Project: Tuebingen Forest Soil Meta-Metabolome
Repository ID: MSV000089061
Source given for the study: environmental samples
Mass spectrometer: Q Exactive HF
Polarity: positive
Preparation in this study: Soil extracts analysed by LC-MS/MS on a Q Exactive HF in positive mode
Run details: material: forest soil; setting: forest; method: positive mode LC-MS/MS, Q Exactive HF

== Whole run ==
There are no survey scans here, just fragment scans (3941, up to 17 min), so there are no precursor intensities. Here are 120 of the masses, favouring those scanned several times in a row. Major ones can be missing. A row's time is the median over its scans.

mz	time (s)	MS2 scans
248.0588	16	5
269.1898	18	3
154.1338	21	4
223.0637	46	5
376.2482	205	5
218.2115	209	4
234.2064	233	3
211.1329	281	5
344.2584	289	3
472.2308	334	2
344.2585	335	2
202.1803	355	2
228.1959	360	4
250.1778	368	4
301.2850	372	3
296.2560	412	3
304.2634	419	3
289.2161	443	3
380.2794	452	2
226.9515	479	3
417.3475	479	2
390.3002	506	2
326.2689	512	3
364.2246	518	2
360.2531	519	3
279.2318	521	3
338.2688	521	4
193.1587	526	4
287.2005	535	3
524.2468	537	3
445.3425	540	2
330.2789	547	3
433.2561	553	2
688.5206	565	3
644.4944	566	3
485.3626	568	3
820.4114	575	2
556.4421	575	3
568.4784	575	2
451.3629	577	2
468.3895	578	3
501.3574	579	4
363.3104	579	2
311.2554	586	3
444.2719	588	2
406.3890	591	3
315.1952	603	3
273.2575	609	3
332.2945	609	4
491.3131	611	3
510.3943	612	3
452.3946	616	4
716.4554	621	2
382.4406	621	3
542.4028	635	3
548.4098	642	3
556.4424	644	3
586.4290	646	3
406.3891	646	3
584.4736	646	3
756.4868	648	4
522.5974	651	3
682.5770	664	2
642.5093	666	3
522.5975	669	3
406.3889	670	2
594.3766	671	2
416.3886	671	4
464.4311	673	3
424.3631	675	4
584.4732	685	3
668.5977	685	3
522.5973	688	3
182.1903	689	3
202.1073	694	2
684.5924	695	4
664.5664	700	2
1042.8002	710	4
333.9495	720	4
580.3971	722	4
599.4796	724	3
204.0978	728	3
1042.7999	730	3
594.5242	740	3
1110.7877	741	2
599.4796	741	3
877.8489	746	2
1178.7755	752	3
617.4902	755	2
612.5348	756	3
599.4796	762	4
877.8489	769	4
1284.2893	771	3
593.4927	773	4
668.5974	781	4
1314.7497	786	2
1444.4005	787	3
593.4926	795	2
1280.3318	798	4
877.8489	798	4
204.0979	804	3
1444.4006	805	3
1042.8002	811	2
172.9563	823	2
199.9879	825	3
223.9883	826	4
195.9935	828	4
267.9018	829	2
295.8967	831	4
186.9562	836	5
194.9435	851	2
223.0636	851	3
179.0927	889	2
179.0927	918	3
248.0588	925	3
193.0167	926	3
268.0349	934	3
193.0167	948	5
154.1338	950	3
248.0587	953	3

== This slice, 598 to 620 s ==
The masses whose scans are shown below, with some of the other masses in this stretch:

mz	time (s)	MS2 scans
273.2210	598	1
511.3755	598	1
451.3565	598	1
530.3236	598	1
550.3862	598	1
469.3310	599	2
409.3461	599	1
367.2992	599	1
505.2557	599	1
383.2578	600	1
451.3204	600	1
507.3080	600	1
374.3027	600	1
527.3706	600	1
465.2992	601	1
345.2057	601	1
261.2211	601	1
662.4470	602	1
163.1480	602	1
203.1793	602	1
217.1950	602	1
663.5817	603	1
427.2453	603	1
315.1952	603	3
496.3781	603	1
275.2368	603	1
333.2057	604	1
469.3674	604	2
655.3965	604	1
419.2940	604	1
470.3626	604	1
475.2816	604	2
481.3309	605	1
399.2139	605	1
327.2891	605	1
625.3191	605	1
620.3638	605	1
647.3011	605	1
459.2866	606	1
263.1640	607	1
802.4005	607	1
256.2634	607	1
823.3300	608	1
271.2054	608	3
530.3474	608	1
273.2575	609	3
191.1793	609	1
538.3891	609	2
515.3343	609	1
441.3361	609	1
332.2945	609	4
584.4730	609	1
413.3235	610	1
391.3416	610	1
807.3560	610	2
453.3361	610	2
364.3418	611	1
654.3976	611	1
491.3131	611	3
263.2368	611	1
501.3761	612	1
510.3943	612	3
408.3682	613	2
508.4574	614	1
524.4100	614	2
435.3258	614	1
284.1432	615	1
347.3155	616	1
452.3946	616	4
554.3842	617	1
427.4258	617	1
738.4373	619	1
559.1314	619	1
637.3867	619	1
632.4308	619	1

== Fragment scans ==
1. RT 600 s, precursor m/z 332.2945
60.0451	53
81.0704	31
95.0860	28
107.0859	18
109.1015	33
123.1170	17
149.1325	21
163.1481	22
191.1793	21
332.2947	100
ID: The ion is C22H38NO+. Confidence 1.00.
Peaks:
  60.0451 = C2H6NO+
  81.0704 = C6H9+
  95.0860 = C7H11+
  107.0859 = C8H11+
  109.1015 = C8H13+
  123.1170 = C9H15+
  149.1325 = C11H17+ (loss of C11H21NO)
  163.1481 = C12H19+ (loss of C10H19NO)
  191.1793 = C14H23+ (loss of C8H15NO)
  332.2947 = C22H38NO+ (precursor)

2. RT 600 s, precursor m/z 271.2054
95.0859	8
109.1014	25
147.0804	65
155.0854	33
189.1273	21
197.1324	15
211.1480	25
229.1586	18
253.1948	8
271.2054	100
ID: The ion is C19H27O+. Confidence 1.00.
Peaks:
  95.0859 = C7H11+ (loss of C12H16O)
  109.1014 = C8H13+ (loss of C11H14O)
  147.0804 = C10H11O+ (loss of C9H16)
  155.0854 = C12H11+ (loss of C7H16O)
  189.1273 = C13H17O+ (loss of C6H10)
  197.1324 = C15H17+ (loss of C4H10O)
  211.1480 = C16H19+ (loss of C3H8O)
  229.1586 = C16H21O+ (loss of C3H6)
  253.1948 = C19H25+ (loss of H2O)
  271.2054 = C19H27O+ (precursor)
Candidates for C19H26O [M+H]+, with the chance of each:
  CC(C)c1ccc2c(c1)C(=O)CC1C(C)CCCC21C (in silico), p=0.07
  1,1,4a-trimethyl-7-propan-2-yl-3,4-dihydro-2H-fluoren-9-ol, CC(C)c1ccc2c(c1)C(O)=C1C(C)(C)CCCC12C, p=0.05
  something else, p=0.88

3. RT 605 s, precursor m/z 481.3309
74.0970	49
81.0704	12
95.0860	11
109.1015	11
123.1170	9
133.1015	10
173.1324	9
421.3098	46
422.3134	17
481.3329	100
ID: Ion formula probably C31H45O4+. Another ion of the same compound would help confirm this. Confidence 0.71.
Peaks:
  81.0704 = C6H9+
  95.0860 = C7H11+
  109.1015 = C8H13+
  123.1170 = C9H15+
  133.1015 = C10H13+
  173.1324 = C13H17+
  421.3098 = C29H41O2+ (loss of C2H4O2)
  481.3329 = C31H45O4+ (precursor)

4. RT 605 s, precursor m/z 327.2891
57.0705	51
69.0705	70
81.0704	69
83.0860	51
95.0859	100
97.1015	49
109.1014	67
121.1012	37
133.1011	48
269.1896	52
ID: C20H39O3+; most likely C20H38O3 as [M+H]+. No structure assigned. Confidence 0.84.
Peaks:
  57.0705 = C4H9+
  69.0705 = C5H9+
  81.0704 = C6H9+
  83.0860 = C6H11+
  95.0859 = C7H11+
  97.1015 = C7H13+
  109.1014 = C8H13+
  121.1012 = C9H13+
  133.1011 = C10H13+

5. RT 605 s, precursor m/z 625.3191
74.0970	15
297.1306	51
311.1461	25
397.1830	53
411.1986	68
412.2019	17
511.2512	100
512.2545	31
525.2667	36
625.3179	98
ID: C30H50NaO12+; most likely C30H50O12 as [M+Na]+. No structure assigned. Another ion of the same compound would help confirm this. Confidence 0.92.
Peaks:
  297.1306 = C13H22NaO6+
  311.1461 = C14H24NaO6+
  397.1830 = C18H30NaO8+
  411.1986 = C19H32NaO8+
  511.2512 = C24H40NaO10+ (loss of C6H10O2)
  525.2667 = C25H42NaO10+ (loss of C5H8O2)
  625.3179 = C30H50NaO12+ (precursor)

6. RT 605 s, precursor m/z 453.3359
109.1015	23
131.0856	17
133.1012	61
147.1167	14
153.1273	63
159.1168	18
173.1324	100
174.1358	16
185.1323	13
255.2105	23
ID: The ion is C30H45O3+. Confidence 1.00.
Peaks:
  109.1015 = C8H13+
  131.0856 = C10H11+
  133.1012 = C10H13+
  147.1167 = C11H15+
  153.1273 = C10H17O+
  159.1168 = C12H15+
  173.1324 = C13H17+
  185.1323 = C14H17+
  255.2105 = C19H27+ (loss of C11H18O3)

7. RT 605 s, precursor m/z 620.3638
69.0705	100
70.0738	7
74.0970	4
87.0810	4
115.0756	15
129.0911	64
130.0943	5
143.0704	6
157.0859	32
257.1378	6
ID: Appears at about the same time as scan 5, and the two masses fit one molecule, C30H50O12, as [M+Na]+ there and [M+NH4]+ here. The ion is then C30H54NO12+.
Peaks:
  69.0705 = C5H9+
  115.0756 = C6H11O2+
  129.0911 = C7H13O2+
  143.0704 = C7H11O3+
  157.0859 = C8H13O3+
  257.1378 = C13H21O5+
Candidates for C30H50O12 [M+NH4]+, with the chance of each:
  CCC(C)C(OC(=O)C(OC(C)=O)C(C)C)C(=O)OC(C(=O)OC(C(=O)OC(C(=O)O)C(C)C)C(C)CC)C(C)CC (in silico), p=0.12
  something else, p=0.88

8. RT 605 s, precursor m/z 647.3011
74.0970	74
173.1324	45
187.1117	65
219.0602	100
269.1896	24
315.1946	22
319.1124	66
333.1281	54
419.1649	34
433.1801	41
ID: Elutes with scan 5, and the two masses fit one molecule, C30H50O12, as [M+Na]+ there and [M+2Na-H]+ here. Going by this scan only: By mass alone: 173.1324 C13H17+, 74.0970 C4H12N+.

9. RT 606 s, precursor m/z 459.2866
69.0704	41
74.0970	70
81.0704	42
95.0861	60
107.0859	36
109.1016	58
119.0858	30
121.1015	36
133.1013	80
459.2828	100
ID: By mass alone: 133.1013 C10H13+, 121.1015 C9H13+, 119.0858 C9H11+, 109.1016 C8H13+, 107.0859 C8H11+, 95.0861 C7H11+, 81.0704 C6H9+, 69.0704 C5H9+.

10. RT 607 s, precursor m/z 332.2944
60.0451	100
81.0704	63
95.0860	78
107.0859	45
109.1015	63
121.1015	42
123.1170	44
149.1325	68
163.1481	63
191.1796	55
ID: The ion is C22H38NO+. Confidence 1.00.
Peaks:
  60.0451 = C2H6NO+
  81.0704 = C6H9+
  95.0860 = C7H11+
  107.0859 = C8H11+
  109.1015 = C8H13+
  121.1015 = C9H13+
  123.1170 = C9H15+
  149.1325 = C11H17+ (loss of C11H21NO)
  163.1481 = C12H19+ (loss of C10H19NO)
  191.1796 = C14H23+ (loss of C8H15NO)

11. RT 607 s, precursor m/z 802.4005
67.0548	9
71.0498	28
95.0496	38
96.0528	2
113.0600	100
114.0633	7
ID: By mass alone: 113.0600 C6H9O2+, 95.0496 C6H7O+.

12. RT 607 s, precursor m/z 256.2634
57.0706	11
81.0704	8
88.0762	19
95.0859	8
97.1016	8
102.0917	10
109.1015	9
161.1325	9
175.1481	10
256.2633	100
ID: C16H34NO+; most likely C16H33NO as [M+H]+. No structure assigned. Confidence 0.77.
Peaks:
  57.0706 = C4H9+ (loss of C12H25NO)
  81.0704 = C6H9+
  88.0762 = C4H10NO+ (loss of C12H24)
  95.0859 = C7H11+
  97.1016 = C7H13+ (loss of C9H21NO)
  102.0917 = C5H12NO+ (loss of C11H22)
  109.1015 = C8H13+
  256.2633 = C16H34NO+ (precursor)

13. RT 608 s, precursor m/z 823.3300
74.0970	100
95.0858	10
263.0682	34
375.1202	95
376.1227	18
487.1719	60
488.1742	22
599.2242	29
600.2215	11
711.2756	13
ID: By mass alone: 95.0858 C7H11+, 74.0970 C4H12N+.

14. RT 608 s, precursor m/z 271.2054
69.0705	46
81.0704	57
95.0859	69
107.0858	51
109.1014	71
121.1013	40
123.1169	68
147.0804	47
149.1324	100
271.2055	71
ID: The ion is C19H27O+. May be an in-source fragment. Confidence 1.00.
Peaks:
  69.0705 = C5H9+
  81.0704 = C6H9+ (loss of C13H18O)
  95.0859 = C7H11+ (loss of C12H16O)
  107.0858 = C8H11+ (loss of C11H16O)
  109.1014 = C8H13+ (loss of C11H14O)
  121.1013 = C9H13+ (loss of C10H14O)
  123.1169 = C9H15+ (loss of C10H12O)
  147.0804 = C10H11O+ (loss of C9H16)
  149.1324 = C11H17+ (loss of C8H10O)
  271.2055 = C19H27O+ (precursor)

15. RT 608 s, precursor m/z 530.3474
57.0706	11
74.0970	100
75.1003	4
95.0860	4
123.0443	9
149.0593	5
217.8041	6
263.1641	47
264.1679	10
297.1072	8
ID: Ion formula probably C31H48NO6+. Confidence 0.59.
Peaks:
  57.0706 = C4H9+
  74.0970 = C4H12N+
  95.0860 = C7H11+
  123.0443 = C7H7O2+
  149.0593 = C9H9O2+
  263.1641 = C16H23O3+

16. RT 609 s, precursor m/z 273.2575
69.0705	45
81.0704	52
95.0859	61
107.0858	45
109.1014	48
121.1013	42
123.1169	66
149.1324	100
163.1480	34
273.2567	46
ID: The ion is C20H33+. Confidence 1.00.
Peaks:
  69.0705 = C5H9+
  81.0704 = C6H9+ (loss of C14H24)
  95.0859 = C7H11+ (loss of C13H22)
  107.0858 = C8H11+ (loss of C12H22)
  109.1014 = C8H13+ (loss of C12H20)
  121.1013 = C9H13+ (loss of C11H20)
  123.1169 = C9H15+ (loss of C11H18)
  149.1324 = C11H17+ (loss of C9H16)
  163.1480 = C12H19+ (loss of C8H14)
  273.2567 = C20H33+ (precursor)

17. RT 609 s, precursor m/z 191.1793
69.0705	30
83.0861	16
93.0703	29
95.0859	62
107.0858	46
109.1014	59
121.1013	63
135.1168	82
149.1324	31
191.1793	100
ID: The ion is C14H23+. Confidence 1.00.
Peaks:
  69.0705 = C5H9+ (loss of C9H14)
  83.0861 = C6H11+ (loss of C8H12)
  93.0703 = C7H9+ (loss of C7H14)
  95.0859 = C7H11+ (loss of C7H12)
  107.0858 = C8H11+ (loss of C6H12)
  109.1014 = C8H13+ (loss of C6H10)
  121.1013 = C9H13+ (loss of C5H10)
  135.1168 = C10H15+ (loss of C4H8)
  149.1324 = C11H17+ (loss of C3H6)
  191.1793 = C14H23+ (precursor)

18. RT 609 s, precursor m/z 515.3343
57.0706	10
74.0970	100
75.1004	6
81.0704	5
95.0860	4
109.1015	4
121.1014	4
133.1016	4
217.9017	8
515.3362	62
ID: Ion formula probably C29H48NaO6+. Another ion of the same compound would help confirm this. Some main peaks are unassigned, so the spectrum may be mixed.

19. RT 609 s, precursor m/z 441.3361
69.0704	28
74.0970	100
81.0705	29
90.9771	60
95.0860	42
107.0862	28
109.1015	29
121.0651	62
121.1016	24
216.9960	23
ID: Ion formula probably C29H45O3+. Confidence 0.67.
Peaks:
  69.0704 = C5H9+
  81.0705 = C6H9+
  95.0860 = C7H11+
  107.0862 = C8H11+
  109.1015 = C8H13+
  121.0651 = C8H9O+
  121.1016 = C9H13+

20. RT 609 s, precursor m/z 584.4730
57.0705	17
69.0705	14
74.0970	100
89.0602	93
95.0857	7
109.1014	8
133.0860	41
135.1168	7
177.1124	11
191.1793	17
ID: The ion is C30H66NO9+. Confidence 0.97. Likely class: Organooxygen compounds.
Peaks:
  57.0705 = C4H9+
  69.0705 = C5H9+
  89.0602 = C4H9O2+
  95.0857 = C7H11+
  109.1014 = C8H13+
  133.0860 = C6H13O3+
  135.1168 = C10H15+
  177.1124 = C8H17O4+
  191.1793 = C14H23+

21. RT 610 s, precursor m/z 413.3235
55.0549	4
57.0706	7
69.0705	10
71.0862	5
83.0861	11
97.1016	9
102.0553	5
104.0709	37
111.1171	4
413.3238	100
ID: The ion is C22H46NaO5+. Another ion of the same compound would help confirm this. Confidence 0.96.
Peaks:
  55.0549 = C4H7+
  57.0706 = C4H9+
  69.0705 = C5H9+
  71.0862 = C5H11+
  83.0861 = C6H11+
  97.1016 = C7H13+
  111.1171 = C8H15+
  413.3238 = C22H46NaO5+ (precursor)

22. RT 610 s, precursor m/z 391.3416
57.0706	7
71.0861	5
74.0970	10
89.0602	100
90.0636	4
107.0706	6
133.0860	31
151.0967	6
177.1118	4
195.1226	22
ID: [M+H]+ of C22H46O5; probably 2-[2-[2-(2-tetradecoxyethoxy)ethoxy]ethoxy]ethanol, CCCCCCCCCCCCCCOCCOCCOCCOCCO or a near isomer. Confidence 0.70.
Peaks:
  57.0706 = C4H9+
  71.0861 = C5H11+
  107.0706 = C4H11O3+
  151.0967 = C6H15O4+
  195.1226 = C8H19O5+ (loss of C14H28)

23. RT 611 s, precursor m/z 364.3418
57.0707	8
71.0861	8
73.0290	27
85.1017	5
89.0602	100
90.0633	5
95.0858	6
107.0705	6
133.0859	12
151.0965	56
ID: C20H46NO4+; most likely C20H42O4 as [M+NH4]+. No structure assigned. Confidence 0.77.
Peaks:
  57.0707 = C4H9+
  71.0861 = C5H11+
  73.0290 = C3H5O2+
  85.1017 = C6H13+
  95.0858 = C7H11+
  107.0705 = C4H11O3+
  151.0965 = C6H15O4+
Candidates for C20H42O4 [M+NH4]+, with the chance of each:
  2-[2-(2-tetradecoxyethoxy)ethoxy]ethanol, CCCCCCCCCCCCCCOCCOCCOCCO, p=0.51
  2-[2-(2-tetradecan-2-yloxyethoxy)ethoxy]ethanol, CCCCCCCCCCCCC(C)OCCOCCOCCO, p=0.05
  something else, p=0.44

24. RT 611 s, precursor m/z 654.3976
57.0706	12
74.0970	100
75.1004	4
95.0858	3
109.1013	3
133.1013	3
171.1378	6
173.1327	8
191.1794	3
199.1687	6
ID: By mass alone: 173.1327 C13H17+, 171.1378 C10H19O2+.

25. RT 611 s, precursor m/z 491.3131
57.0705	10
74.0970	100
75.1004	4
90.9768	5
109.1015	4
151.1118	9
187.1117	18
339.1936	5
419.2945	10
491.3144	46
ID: C30H44NaO4+; most likely C30H44O4 as [M+Na]+. No structure assigned. Some main peaks are unassigned, so the spectrum may be mixed.

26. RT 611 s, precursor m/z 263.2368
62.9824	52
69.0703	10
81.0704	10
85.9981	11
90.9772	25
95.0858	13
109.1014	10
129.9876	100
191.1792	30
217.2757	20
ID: Ion formula probably C18H31O+. Another ion of the same compound would help confirm this. Some main peaks are unassigned, so the spectrum may be mixed.

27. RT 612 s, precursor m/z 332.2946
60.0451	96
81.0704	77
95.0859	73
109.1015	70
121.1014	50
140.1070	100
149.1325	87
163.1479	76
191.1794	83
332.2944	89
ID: The ion is C22H38NO+. Confidence 1.00.
Peaks:
  60.0451 = C2H6NO+
  81.0704 = C6H9+
  95.0859 = C7H11+
  109.1015 = C8H13+
  121.1014 = C9H13+
  140.1070 = C8H14NO+ (loss of C14H24)
  149.1325 = C11H17+ (loss of C11H21NO)
  163.1479 = C12H19+ (loss of C10H19NO)
  191.1794 = C14H23+ (loss of C8H15NO)
  332.2944 = C22H38NO+ (precursor)

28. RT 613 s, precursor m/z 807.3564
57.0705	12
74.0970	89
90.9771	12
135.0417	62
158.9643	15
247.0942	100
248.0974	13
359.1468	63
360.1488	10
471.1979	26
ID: By mass alone: 74.0970 C4H12N+.

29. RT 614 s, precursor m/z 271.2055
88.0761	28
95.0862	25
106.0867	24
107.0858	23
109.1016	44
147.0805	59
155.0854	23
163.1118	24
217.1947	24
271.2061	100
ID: By mass alone: 163.1118 C11H15O+, 155.0854 C12H11+, 109.1016 C8H13+, 107.0858 C8H11+.

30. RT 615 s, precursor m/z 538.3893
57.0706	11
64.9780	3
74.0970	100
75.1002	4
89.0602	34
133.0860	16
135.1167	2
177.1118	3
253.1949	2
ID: The ion is C34H52NO4+. Confidence 0.98.
Peaks:
  57.0706 = C4H9+

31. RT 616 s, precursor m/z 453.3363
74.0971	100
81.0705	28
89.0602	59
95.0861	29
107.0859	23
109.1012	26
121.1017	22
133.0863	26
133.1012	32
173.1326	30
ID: The ion is C30H45O3+. Confidence 1.00.
Peaks:
  81.0705 = C6H9+
  95.0861 = C7H11+
  107.0859 = C8H11+
  109.1012 = C8H13+
  121.1017 = C9H13+
  133.1012 = C10H13+
  173.1326 = C13H17+

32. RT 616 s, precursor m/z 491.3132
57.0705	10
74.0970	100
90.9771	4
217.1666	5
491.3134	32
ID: The ion is C30H44NaO4+. Another ion of the same compound would help confirm this. Some main peaks are unassigned, so the spectrum may be mixed.

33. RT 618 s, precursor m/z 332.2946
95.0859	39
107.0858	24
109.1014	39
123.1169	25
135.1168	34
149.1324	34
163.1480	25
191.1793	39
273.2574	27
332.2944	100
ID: C22H38NO+; most likely C22H37NO as [M+H]+. No structure assigned. Confidence 0.72.
Peaks:
  95.0859 = C7H11+
  107.0858 = C8H11+
  109.1014 = C8H13+
  123.1169 = C9H15+
  135.1168 = C10H15+ (loss of C12H23NO)
  149.1324 = C11H17+ (loss of C11H21NO)
  163.1480 = C12H19+ (loss of C10H19NO)
  191.1793 = C14H23+ (loss of C8H15NO)
  273.2574 = C20H33+ (loss of C2H5NO)
  332.2944 = C22H38NO+ (precursor)
Candidates for C22H37NO [M+H]+, with the chance of each:
  CC(=O)NCC=C(C)CCC=C(C)CCC=C(C)CCC=C(C)C, p=0.10
  something else, p=0.90

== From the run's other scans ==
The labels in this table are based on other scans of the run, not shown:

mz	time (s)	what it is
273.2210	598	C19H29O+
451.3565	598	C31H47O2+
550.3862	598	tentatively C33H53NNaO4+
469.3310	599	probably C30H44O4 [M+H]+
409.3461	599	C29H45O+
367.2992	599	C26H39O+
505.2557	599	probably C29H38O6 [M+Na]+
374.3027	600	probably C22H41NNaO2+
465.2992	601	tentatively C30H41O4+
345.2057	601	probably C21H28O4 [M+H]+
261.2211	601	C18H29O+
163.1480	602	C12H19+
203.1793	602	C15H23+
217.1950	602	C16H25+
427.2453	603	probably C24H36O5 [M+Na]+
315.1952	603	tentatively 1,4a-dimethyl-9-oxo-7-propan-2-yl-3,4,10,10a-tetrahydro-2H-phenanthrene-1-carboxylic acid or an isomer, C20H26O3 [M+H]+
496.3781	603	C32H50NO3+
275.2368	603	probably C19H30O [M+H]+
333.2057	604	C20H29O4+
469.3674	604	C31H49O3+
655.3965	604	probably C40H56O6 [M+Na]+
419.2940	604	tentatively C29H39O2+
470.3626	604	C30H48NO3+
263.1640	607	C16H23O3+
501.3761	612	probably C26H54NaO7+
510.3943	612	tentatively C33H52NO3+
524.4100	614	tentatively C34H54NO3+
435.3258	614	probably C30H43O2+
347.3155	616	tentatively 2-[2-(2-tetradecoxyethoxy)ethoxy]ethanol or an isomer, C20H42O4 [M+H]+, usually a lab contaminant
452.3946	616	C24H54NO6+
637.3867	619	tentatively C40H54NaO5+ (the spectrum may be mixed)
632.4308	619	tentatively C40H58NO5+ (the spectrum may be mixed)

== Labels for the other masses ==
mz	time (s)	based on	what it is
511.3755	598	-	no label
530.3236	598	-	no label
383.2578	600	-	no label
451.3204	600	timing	probably [M+H-H2O]+ of the molecule that gives 469.3310 (C30H44O4)
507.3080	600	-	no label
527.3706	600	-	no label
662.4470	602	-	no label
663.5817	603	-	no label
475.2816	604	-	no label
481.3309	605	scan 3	tentatively C31H45O4+
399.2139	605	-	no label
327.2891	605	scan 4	probably C20H38O3 [M+H]+
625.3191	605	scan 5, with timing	probably [M+Na]+ of the molecule that gives 620.3638 (C30H50O12)
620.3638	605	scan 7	probably C30H50O12 [M+NH4]+
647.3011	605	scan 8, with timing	probably [M+2Na-H]+ of the molecule that gives 620.3638 (C30H50O12)
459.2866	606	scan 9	no label
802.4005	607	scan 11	no label
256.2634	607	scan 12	probably C16H33NO [M+H]+
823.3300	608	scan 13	no label
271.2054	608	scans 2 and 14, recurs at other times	C19H27O+ (perhaps background, or a peak's tail)
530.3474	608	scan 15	tentatively C31H48NO6+
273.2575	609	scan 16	C20H33+
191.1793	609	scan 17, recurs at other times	C14H23+ (perhaps background, or a peak's tail)
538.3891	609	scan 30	C34H52NO4+
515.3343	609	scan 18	tentatively C29H48NaO6+ (the spectrum may be mixed)
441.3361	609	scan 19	tentatively C29H45O3+
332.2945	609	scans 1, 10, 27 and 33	probably C22H37NO [M+H]+
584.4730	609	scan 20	C30H66NO9+
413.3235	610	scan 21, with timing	probably [M+Na]+ of the molecule that gives 391.3416 (C22H46O5), usually a lab contaminant
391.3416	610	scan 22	likely 2-[2-[2-(2-tetradecoxyethoxy)ethoxy]ethoxy]ethanol or an isomer, C22H46O5 [M+H]+, usually a lab contaminant
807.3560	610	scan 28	no label
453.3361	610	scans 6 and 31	C30H45O3+
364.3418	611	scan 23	probably C20H42O4 [M+NH4]+
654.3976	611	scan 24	no label
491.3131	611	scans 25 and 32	probably C30H44O4 [M+Na]+ (the spectrum may be mixed)
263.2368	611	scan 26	tentatively C18H31O+ (the spectrum may be mixed)
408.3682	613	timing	probably [M+NH4]+ of the molecule that gives 391.3416 (C22H46O5), usually a lab contaminant
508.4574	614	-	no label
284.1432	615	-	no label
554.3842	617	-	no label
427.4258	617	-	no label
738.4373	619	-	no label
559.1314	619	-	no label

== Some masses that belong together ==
- At 599 s, 2 masses probably come from one molecule, C30H44O4: 469.3310 [M+H]+ and 451.3204 [M+H-H2O]+.
- At 605 s, 3 masses probably come from one molecule, C30H50O12: 620.3638 [M+NH4]+, 625.3191 [M+Na]+ and 647.3011 [M+2Na-H]+.
- At 610 s, 3 masses probably come from one molecule, likely 2-[2-[2-(2-tetradecoxyethoxy)ethoxy]ethoxy]ethanol or an isomer (C22H46O5), usually a lab contaminant: 391.3416 [M+H]+, 413.3235 [M+Na]+ and 408.3682 [M+NH4]+.